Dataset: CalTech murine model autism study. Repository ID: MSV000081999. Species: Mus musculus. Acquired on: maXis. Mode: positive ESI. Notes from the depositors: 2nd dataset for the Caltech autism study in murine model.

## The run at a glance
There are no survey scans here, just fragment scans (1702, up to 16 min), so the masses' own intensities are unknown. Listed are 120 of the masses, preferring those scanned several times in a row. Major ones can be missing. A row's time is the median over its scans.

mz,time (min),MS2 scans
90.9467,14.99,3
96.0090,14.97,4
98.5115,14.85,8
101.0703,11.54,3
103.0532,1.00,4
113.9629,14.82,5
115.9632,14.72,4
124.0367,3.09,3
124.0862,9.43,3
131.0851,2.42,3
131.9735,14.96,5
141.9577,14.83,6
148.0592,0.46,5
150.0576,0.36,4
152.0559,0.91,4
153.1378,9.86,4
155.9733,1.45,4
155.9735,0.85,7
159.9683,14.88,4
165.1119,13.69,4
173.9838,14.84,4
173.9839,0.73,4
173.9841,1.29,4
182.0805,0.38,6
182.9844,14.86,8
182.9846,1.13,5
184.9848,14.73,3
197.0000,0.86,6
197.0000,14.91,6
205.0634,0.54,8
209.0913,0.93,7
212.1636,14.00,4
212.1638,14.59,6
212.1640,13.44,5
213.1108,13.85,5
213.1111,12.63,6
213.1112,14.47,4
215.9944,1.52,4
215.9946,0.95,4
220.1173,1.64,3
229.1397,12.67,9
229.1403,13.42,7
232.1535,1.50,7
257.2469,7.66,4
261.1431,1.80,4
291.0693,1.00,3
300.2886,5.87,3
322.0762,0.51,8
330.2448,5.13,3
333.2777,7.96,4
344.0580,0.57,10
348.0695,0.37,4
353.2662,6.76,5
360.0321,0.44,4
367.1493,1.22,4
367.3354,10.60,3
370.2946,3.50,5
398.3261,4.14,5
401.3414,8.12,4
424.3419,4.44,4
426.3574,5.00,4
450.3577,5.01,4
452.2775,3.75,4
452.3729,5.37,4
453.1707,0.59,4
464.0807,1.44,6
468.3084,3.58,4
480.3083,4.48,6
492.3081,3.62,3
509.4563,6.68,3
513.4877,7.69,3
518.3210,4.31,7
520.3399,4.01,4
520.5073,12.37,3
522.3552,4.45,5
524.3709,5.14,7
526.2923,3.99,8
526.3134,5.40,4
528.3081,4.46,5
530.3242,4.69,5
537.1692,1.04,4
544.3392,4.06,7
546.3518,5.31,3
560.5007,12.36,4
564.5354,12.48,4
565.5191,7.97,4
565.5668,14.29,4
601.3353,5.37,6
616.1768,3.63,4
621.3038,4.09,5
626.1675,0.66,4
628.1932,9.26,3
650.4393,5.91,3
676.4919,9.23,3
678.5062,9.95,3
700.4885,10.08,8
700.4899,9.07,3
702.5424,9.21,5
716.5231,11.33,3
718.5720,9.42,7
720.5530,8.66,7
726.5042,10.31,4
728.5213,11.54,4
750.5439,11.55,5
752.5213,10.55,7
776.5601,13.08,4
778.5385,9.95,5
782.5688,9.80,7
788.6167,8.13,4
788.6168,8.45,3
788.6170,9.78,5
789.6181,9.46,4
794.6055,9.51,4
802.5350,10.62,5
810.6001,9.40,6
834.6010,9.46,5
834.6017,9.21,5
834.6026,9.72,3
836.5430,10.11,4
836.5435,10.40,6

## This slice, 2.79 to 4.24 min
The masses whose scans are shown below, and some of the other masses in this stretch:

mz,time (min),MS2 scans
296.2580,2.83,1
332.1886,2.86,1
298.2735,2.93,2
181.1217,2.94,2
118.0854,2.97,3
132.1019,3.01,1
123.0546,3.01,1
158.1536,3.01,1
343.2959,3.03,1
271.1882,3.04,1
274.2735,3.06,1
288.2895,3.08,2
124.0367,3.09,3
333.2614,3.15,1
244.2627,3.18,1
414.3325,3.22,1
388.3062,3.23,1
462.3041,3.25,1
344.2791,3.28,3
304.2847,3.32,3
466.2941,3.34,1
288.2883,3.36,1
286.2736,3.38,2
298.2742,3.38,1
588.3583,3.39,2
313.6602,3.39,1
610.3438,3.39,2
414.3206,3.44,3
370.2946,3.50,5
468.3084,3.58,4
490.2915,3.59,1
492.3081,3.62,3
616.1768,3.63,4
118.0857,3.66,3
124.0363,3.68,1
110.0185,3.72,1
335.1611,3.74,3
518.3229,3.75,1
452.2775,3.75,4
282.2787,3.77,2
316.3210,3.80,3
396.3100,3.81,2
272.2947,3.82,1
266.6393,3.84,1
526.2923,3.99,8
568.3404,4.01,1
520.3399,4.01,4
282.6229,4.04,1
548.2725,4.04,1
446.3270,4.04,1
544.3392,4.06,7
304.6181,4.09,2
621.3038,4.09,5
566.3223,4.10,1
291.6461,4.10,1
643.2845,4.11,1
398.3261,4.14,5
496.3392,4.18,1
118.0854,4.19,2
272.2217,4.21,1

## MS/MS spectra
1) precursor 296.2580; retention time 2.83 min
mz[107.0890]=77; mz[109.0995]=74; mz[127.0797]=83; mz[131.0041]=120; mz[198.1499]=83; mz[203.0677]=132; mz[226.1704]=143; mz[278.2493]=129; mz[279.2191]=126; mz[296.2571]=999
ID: Composition C18H34NO2+; not identified further.

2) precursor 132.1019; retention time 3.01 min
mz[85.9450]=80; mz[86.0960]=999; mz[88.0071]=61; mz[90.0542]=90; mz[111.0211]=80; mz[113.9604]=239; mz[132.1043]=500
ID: Mass differences fit CH2O2 to 86.0960. Small ions: 90.0542 C3H8NO2+, 86.0960 C5H12N+. Ranked ion formulas (unconfirmed): C6H14NO2+, score 0.36. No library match.

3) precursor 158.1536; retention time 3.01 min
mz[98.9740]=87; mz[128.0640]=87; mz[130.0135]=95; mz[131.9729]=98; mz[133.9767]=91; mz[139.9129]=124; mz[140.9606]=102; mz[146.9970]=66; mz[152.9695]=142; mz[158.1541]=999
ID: Ion formula probably C9H20NO+.

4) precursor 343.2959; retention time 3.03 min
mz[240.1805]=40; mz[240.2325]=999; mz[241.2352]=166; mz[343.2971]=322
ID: Composition C19H39N2O3+; not identified further. A better scan would help confirm this.
Annotated peaks: 343.2971 = precursor; 240.2325 = C15H30NO+

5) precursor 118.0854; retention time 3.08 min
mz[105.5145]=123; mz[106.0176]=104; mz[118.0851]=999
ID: Ion formula probably C5H12NO2+. A better scan would help confirm this.

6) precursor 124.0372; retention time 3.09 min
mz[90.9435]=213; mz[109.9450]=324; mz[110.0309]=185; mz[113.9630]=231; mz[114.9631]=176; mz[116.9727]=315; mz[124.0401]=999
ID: Reads as inorganic or metal-containing ion. A better scan would help confirm this.

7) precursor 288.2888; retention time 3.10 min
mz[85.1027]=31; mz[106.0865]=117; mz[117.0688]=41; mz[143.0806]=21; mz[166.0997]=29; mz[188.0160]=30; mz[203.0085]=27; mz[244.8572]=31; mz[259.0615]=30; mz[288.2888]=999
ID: Composition C17H38NO2+; not identified further.

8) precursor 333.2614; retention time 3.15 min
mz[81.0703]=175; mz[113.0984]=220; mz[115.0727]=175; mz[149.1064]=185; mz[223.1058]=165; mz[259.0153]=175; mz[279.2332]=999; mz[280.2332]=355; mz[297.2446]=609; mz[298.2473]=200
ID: Ion formula probably C18H37O5+. A better scan would help confirm this. Some main peaks are unassigned, so the spectrum may be mixed.

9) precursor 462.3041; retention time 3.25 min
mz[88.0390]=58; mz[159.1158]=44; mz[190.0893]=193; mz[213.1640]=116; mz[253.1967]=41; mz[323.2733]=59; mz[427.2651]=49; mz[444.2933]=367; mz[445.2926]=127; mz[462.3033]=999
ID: Ion formula probably C27H44NO3S+.
Annotated peaks: 462.3033 = precursor; 444.2933 = C27H42NO2S+; 427.2651 = C27H39O2S+; 253.1967 = C16H29S+; 213.1640 = C16H21+; 190.0893 = C8H16NO2S+; 159.1158 = C12H15+; 88.0390 = C3H6NO2+

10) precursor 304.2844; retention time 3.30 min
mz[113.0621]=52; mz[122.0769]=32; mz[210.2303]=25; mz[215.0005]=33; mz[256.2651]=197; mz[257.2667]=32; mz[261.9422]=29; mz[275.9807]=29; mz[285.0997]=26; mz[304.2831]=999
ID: Ion formula probably C17H38NO3+.

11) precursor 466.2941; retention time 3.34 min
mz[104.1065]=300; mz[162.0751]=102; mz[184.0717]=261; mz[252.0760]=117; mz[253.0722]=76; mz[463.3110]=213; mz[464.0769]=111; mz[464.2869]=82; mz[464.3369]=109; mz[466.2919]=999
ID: Lipid: LPC 14:1 (C22H44NO7P, [M+H]+).
Annotated peaks: 466.2919 = precursor; 252.0760 = C12H15NO3P+; 184.0717 = C5H15NO4P+; 162.0751 = C6H12NO4+; 104.1065 = C5H14NO+

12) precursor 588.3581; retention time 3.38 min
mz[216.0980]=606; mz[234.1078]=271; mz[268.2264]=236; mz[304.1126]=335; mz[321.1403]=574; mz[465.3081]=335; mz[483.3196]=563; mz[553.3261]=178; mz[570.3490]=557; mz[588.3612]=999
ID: C27H50N5O9+; most likely C27H49N5O9 as [M+H]+. No structure assigned.
Annotated peaks: 588.3612 = precursor; 570.3490 = C27H48N5O8+; 465.3081 = C24H41N4O5+; 321.1403 = C11H21N4O7+; 268.2264 = C16H30NO2+; 234.1078 = C8H16N3O5+; 216.0980 = C8H14N3O4+
Ranked candidates for C27H49N5O9 [M+H]+: CCCCCCCCCCCCCC(=O)NCC(=O)NC(CO)C(=O)NC(CCC(N)=O)C(=O)NC(CO)C(=O)O (in silico) 0.10; not listed 0.90

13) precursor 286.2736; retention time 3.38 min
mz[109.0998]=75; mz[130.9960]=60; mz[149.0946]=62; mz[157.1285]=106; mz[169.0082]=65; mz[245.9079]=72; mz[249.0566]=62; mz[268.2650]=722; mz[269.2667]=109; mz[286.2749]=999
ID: Composition C17H36NO2+; not identified further.

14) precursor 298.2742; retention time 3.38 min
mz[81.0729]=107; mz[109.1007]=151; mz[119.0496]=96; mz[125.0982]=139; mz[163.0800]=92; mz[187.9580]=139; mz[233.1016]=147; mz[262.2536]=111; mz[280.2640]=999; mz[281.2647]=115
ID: C18H36NO2+; most likely C18H35NO2 as [M+H]+. No structure assigned.
Annotated peaks: 280.2640 = C18H34NO+; 262.2536 = C18H32N+; 109.1007 = C8H13+

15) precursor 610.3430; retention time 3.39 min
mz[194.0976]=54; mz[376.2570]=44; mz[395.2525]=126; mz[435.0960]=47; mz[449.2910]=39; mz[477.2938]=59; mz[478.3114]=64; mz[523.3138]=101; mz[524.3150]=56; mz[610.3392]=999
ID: Comes out with scan 12, and together they fit one molecule, C27H49N5O9, as [M+H]+ there and [M+Na]+ here. That would make the ion C27H49N5NaO9+.
Annotated peaks: 610.3392 = precursor; 523.3138 = C26H43N4O7+

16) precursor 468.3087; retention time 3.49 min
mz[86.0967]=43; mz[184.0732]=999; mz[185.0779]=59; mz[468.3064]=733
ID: Composition C22H47NO7P+; not identified further. Likely class: Glycerophospholipids.
Annotated peaks: 468.3064 = precursor; 184.0732 = C5H15NO4P+; 86.0967 = C5H12N+

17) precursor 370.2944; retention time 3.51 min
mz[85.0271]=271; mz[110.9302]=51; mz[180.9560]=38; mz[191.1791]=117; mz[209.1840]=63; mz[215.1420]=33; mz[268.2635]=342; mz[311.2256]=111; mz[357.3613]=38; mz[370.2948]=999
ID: Composition C21H40NO4+; not identified further.
Annotated peaks: 370.2948 = precursor; 268.2635 = C17H34NO+; 191.1791 = C14H23+; 85.0271 = C4H5O2+

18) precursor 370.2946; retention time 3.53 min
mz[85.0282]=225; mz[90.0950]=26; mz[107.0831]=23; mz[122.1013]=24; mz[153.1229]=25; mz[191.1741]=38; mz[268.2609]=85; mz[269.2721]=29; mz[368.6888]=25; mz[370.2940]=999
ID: acylcarnitine; CAR 14:1; C21H39NO4; [M+H]+.
Annotated peaks: 370.2940 = precursor; 268.2609 = C17H34NO+; 85.0282 = C4H5O2+

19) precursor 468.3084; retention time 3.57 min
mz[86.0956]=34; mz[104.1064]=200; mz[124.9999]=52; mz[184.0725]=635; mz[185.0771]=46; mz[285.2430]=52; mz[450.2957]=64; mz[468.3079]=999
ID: Fragments are those of a lysophosphatidylcholine. Mass fits LPC 14:0, C22H46NO7P, as [M+H]+.
Annotated peaks: 468.3079 = precursor; 450.2957 = C22H45NO6P+; 285.2430 = C17H33O3+; 184.0725 = C5H15NO4P+; 124.9999 = C2H6O4P+; 104.1064 = C5H14NO+; 86.0956 = C5H12N+

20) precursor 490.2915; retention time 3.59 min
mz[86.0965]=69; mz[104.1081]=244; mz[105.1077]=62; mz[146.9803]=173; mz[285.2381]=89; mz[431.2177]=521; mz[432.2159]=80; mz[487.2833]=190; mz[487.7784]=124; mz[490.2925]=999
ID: Comes out with scan 19, and the two masses fit one molecule, C22H46NO7P, as [M+H]+ there and [M+Na]+ here. Lipid LPC 14:0 (C22H46NO7P, [M+Na]+); chains and positions are not fixed.
Annotated peaks: 490.2925 = precursor; 431.2177 = C19H37NaO7P+; 146.9803 = C2H5NaO4P+; 86.0965 = C5H12N+

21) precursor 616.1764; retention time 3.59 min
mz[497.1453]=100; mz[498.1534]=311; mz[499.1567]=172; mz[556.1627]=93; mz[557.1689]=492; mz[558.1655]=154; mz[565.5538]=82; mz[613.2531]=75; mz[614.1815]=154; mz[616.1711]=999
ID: Formula: undetermined. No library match.

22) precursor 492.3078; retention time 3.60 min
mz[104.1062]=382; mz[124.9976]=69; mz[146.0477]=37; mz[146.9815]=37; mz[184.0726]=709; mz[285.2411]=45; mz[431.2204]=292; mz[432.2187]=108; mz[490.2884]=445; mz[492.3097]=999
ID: Tentatively the lipid LPC 16:2 (C24H46NO7P, [M+H]+).
Annotated peaks: 492.3097 = precursor; 285.2411 = C17H33O3+; 184.0726 = C5H15NO4P+; 104.1062 = C5H14NO+

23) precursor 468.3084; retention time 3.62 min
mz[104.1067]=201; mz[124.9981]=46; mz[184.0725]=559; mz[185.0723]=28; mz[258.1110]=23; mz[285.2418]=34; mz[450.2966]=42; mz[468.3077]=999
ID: lysophosphatidylcholine; LPC 14:0; C22H46NO7P; [M+H]+. The spectrum gives chain length, not branching or attachment site.
Annotated peaks: 468.3077 = precursor; 450.2966 = C22H45NO6P+; 285.2418 = C17H33O3+; 184.0725 = C5H15NO4P+; 104.1067 = C5H14NO+

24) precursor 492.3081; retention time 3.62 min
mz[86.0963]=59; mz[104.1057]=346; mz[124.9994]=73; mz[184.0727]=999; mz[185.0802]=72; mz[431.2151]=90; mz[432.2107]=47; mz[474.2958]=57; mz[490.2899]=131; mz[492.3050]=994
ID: Fragments are those of a lysophosphatidylcholine. Mass fits LPC 16:2, C24H46NO7P, as [M+H]+.
Annotated peaks: 492.3050 = precursor; 474.2958 = C24H45NO6P+; 185.0802 = C9H13O4+; 184.0727 = C5H15NO4P+; 124.9994 = C2H6O4P+; 104.1057 = C5H14NO+; 86.0963 = C5H12N+

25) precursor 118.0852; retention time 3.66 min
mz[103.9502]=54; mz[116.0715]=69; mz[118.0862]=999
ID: Ion formula probably C5H12NO2+. A better scan would help confirm this.

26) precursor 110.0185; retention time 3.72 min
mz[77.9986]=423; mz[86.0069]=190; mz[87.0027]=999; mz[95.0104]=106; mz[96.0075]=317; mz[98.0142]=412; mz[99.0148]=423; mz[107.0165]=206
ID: Reads as inorganic or metal-containing ion.

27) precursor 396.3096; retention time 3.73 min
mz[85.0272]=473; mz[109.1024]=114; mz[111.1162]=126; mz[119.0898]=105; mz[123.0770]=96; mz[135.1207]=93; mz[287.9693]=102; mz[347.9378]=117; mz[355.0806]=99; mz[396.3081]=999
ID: Ion formula probably C23H42NO4+.

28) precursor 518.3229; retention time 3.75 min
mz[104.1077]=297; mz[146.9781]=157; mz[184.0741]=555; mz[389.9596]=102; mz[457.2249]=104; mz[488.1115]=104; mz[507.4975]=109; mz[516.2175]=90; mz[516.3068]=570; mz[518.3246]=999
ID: Ion formula probably C26H49NO7P+.

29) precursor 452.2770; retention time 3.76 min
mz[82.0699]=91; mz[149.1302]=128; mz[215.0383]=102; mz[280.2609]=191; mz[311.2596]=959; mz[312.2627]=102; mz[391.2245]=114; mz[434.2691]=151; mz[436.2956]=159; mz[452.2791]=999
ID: LPE 16:1, C21H42NO7P, [M+H]+; lysophosphatidylethanolamine by its class-specific fragments.
Annotated peaks: 452.2791 = precursor; 391.2245 = C19H36O6P+; 280.2609 = C18H34NO+

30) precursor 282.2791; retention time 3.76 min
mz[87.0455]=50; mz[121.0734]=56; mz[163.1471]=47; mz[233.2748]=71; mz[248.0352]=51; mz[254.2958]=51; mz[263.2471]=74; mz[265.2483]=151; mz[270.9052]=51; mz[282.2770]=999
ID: Ion formula probably C18H36NO+.

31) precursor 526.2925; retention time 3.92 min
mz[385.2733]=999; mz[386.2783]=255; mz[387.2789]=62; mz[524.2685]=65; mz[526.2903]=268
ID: Level 3: LPE 22:6 | C27H44NO7P | [M+H]+. Double-bond position and branching are not determined.
Annotated peaks: 526.2903 = precursor; 385.2733 = C25H37O3+

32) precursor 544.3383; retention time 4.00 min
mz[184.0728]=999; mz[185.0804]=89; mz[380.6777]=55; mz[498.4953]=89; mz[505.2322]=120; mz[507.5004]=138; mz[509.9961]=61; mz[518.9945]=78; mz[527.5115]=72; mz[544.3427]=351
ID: Likely the lipid LPC 20:4 (C28H50NO7P, [M+H]+).
Annotated peaks: 544.3427 = precursor; 185.0804 = C9H13O4+; 184.0728 = C5H15NO4P+

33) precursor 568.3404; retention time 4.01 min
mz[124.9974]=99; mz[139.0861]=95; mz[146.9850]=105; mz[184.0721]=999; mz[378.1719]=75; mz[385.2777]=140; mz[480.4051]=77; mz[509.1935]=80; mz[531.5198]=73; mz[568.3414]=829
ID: Tentatively the lipid LPC 22:6 (C30H50NO7P, [M+H]+).
Annotated peaks: 568.3414 = precursor; 385.2777 = C28H35N+•; 184.0721 = C5H15NO4P+

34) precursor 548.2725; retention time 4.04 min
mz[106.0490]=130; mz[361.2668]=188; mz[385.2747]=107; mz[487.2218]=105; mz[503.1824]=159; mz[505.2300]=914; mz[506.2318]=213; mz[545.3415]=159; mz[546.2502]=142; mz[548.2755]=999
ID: Appears at about the same time as scan 31, and together they fit one molecule, C27H44NO7P, as [M+H]+ there and [M+Na]+ here. Tentatively the lipid LPE 22:6 (C27H44NO7P, [M+Na]+). This ion alone may not settle the call.
Annotated peaks: 548.2755 = precursor; 505.2300 = C25H39NaO7P+; 487.2218 = C25H37NaO6P+; 385.2747 = C25H37O3+; 106.0490 = C3H8NO3+

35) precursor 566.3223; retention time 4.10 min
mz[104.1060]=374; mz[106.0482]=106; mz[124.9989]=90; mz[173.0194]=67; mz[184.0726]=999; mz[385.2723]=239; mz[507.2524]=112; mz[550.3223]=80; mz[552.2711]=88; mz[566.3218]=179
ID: Comes out with scan 32, and the two masses fit one molecule, C28H50NO7P, as [M+H]+ there and [M+Na]+ here. The ion is then C28H50NNaO7P+.
Annotated peaks: 566.3218 = precursor; 104.1060 = C5H14NO+

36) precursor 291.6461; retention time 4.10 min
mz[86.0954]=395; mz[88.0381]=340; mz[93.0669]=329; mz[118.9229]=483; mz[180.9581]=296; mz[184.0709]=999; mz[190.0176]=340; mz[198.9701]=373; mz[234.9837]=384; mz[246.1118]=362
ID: Small ions: 88.0381 C3H6NO2+, 86.0954 C5H12N+. Formula: undetermined. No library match.

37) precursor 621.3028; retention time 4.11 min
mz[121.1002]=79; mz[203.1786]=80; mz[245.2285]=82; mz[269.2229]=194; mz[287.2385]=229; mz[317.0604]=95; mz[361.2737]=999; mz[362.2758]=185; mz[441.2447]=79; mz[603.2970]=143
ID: Likely the lipid LPI 20:4 (C29H49O12P, [M+H]+).
Annotated peaks: 441.2447 = C23H37O8+; 361.2737 = C23H37O3+; 203.1786 = C15H23+; 121.1002 = C9H13+

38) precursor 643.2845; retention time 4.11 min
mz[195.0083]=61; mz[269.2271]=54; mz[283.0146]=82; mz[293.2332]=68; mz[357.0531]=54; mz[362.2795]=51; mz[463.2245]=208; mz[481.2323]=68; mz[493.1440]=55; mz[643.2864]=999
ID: Appears at about the same time as scan 37, and the two masses fit one molecule, C29H49O12P, as [M+H]+ there and [M+Na]+ here. So this ion is probably C29H49NaO12P+.
Annotated peaks: 643.2864 = precursor; 357.0531 = C9H19NaO11P+; 293.2332 = C15H33O5+; 269.2271 = C20H29+

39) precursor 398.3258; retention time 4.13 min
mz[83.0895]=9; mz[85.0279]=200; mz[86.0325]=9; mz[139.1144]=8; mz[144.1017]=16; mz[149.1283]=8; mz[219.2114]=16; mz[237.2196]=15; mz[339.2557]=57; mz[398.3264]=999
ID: C23H44NO4+; most likely C23H44NO4 as [M]+. No structure assigned. Likely class: Fatty Acyls.
Annotated peaks: 398.3264 = precursor; 237.2196 = C16H29O+; 219.2114 = C16H27+; 144.1017 = C7H14NO2+; 85.0279 = C4H5O2+

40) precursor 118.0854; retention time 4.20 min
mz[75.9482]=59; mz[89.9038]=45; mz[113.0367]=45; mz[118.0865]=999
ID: Ion formula probably C5H12NO2+. A better scan would help confirm this.

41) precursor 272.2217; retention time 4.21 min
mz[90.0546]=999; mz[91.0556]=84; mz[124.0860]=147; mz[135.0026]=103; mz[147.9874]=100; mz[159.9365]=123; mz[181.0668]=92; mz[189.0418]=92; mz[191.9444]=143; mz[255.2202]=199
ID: C15H30NO3+; most likely C15H29NO3 as [M+H]+. No structure assigned. Likely class: Carboxylic acids and derivatives.
Annotated peaks: 90.0546 = C3H8NO2+
Ranked candidates for C15H29NO3 [M+H]+: N-Dodecanoyl-N-methylglycine, CCCCCCCCCCCC(=O)N(C)CC(=O)O 0.13; 2-(dodecanoylamino)propanoic acid, CCCCCCCCCCCC(=O)NC(C)C(=O)O 0.05; not listed 0.82

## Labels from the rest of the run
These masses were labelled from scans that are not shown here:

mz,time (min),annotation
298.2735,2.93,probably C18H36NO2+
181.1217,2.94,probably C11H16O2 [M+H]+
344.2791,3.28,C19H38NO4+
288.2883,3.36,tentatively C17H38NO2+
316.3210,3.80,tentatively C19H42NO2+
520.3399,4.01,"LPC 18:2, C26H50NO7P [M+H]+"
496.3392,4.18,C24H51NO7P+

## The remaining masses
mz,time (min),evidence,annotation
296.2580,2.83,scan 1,probably C18H34NO2+
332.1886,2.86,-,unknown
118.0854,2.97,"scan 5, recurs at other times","tentatively C5H12NO2+ (perhaps background, or a peak's tail)"
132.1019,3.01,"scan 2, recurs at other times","unknown (perhaps background, or a peak's tail)"
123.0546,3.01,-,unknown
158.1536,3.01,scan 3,tentatively C9H20NO+
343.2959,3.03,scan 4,probably C19H39N2O3+
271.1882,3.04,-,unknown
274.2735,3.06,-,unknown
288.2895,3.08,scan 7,probably C17H38NO2+
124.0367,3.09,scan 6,probably an inorganic or metal-containing ion
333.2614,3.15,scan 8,tentatively C18H37O5+ (the spectrum may be mixed)
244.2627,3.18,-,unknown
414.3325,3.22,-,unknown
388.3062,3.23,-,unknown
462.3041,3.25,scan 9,tentatively C27H44NO3S+
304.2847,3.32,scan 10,tentatively C17H38NO3+
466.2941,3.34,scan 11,"LPC 14:1, C22H44NO7P [M+H]+"
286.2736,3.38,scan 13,probably C17H36NO2+
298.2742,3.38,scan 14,probably C18H35NO2 [M+H]+
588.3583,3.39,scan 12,probably C27H49N5O9 [M+H]+
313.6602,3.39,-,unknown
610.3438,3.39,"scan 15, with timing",probably [M+Na]+ of the molecule that gives 588.3583 (C27H49N5O9)
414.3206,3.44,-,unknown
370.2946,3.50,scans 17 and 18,"CAR 14:1, C21H39NO4 [M+H]+"
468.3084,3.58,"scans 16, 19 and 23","LPC 14:0, C22H46NO7P [M+H]+"
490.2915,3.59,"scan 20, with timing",probably [M+Na]+ of the molecule that gives 468.3084 (LPC 14:0)
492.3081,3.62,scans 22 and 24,"LPC 16:2, C24H46NO7P [M+H]+"
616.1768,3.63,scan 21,unknown
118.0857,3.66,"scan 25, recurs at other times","tentatively C5H12NO2+ (perhaps background, or a peak's tail)"
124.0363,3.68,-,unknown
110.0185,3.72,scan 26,probably an inorganic or metal-containing ion
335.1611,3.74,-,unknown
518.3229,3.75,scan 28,tentatively C26H49NO7P+
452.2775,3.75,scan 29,"LPE 16:1, C21H42NO7P [M+H]+"
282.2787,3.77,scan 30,tentatively C18H36NO+
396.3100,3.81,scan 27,tentatively C23H42NO4+
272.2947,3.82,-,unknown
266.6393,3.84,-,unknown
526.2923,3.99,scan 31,"LPE 22:6, C27H44NO7P [M+H]+"
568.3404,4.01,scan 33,"tentatively LPC 22:6, C30H50NO7P [M+H]+"
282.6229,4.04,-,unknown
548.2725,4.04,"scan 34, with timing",probably [M+Na]+ of the molecule that gives 526.2923 (LPE 22:6)
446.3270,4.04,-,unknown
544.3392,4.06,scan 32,"likely LPC 20:4, C28H50NO7P [M+H]+"
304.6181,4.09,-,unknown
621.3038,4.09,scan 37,"likely LPI 20:4, C29H49O12P [M+H]+"
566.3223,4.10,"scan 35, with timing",probably [M+Na]+ of the molecule that gives 544.3392 (likely LPC 20:4)
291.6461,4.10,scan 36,unknown
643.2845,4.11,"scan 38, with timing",probably [M+Na]+ of the molecule that gives 621.3038 (likely LPI 20:4)
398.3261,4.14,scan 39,probably C23H44NO4 [M]+
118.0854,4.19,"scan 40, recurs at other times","tentatively C5H12NO2+ (perhaps background, or a peak's tail)"
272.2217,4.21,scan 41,probably C15H29NO3 [M+H]+

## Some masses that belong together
- At 3.39 min, 2 masses probably come from one molecule, C27H49N5O9: 588.3583 [M+H]+ and 610.3438 [M+Na]+.
- At 3.58 min, 2 masses probably come from one molecule, LPC 14:0 (C22H46NO7P): 468.3084 [M+H]+ and 490.2915 [M+Na]+.
- At 3.99 min, 2 masses probably come from one molecule, LPE 22:6 (C27H44NO7P): 526.2923 [M+H]+ and 548.2725 [M+Na]+.
- At 4.06 min, 2 masses probably come from one molecule, likely LPC 20:4 (C28H50NO7P): 544.3392 [M+H]+ and 566.3223 [M+Na]+.
- At 4.09 min, 2 masses probably come from one molecule, likely LPI 20:4 (C29H49O12P): 621.3038 [M+H]+ and 643.2845 [M+Na]+.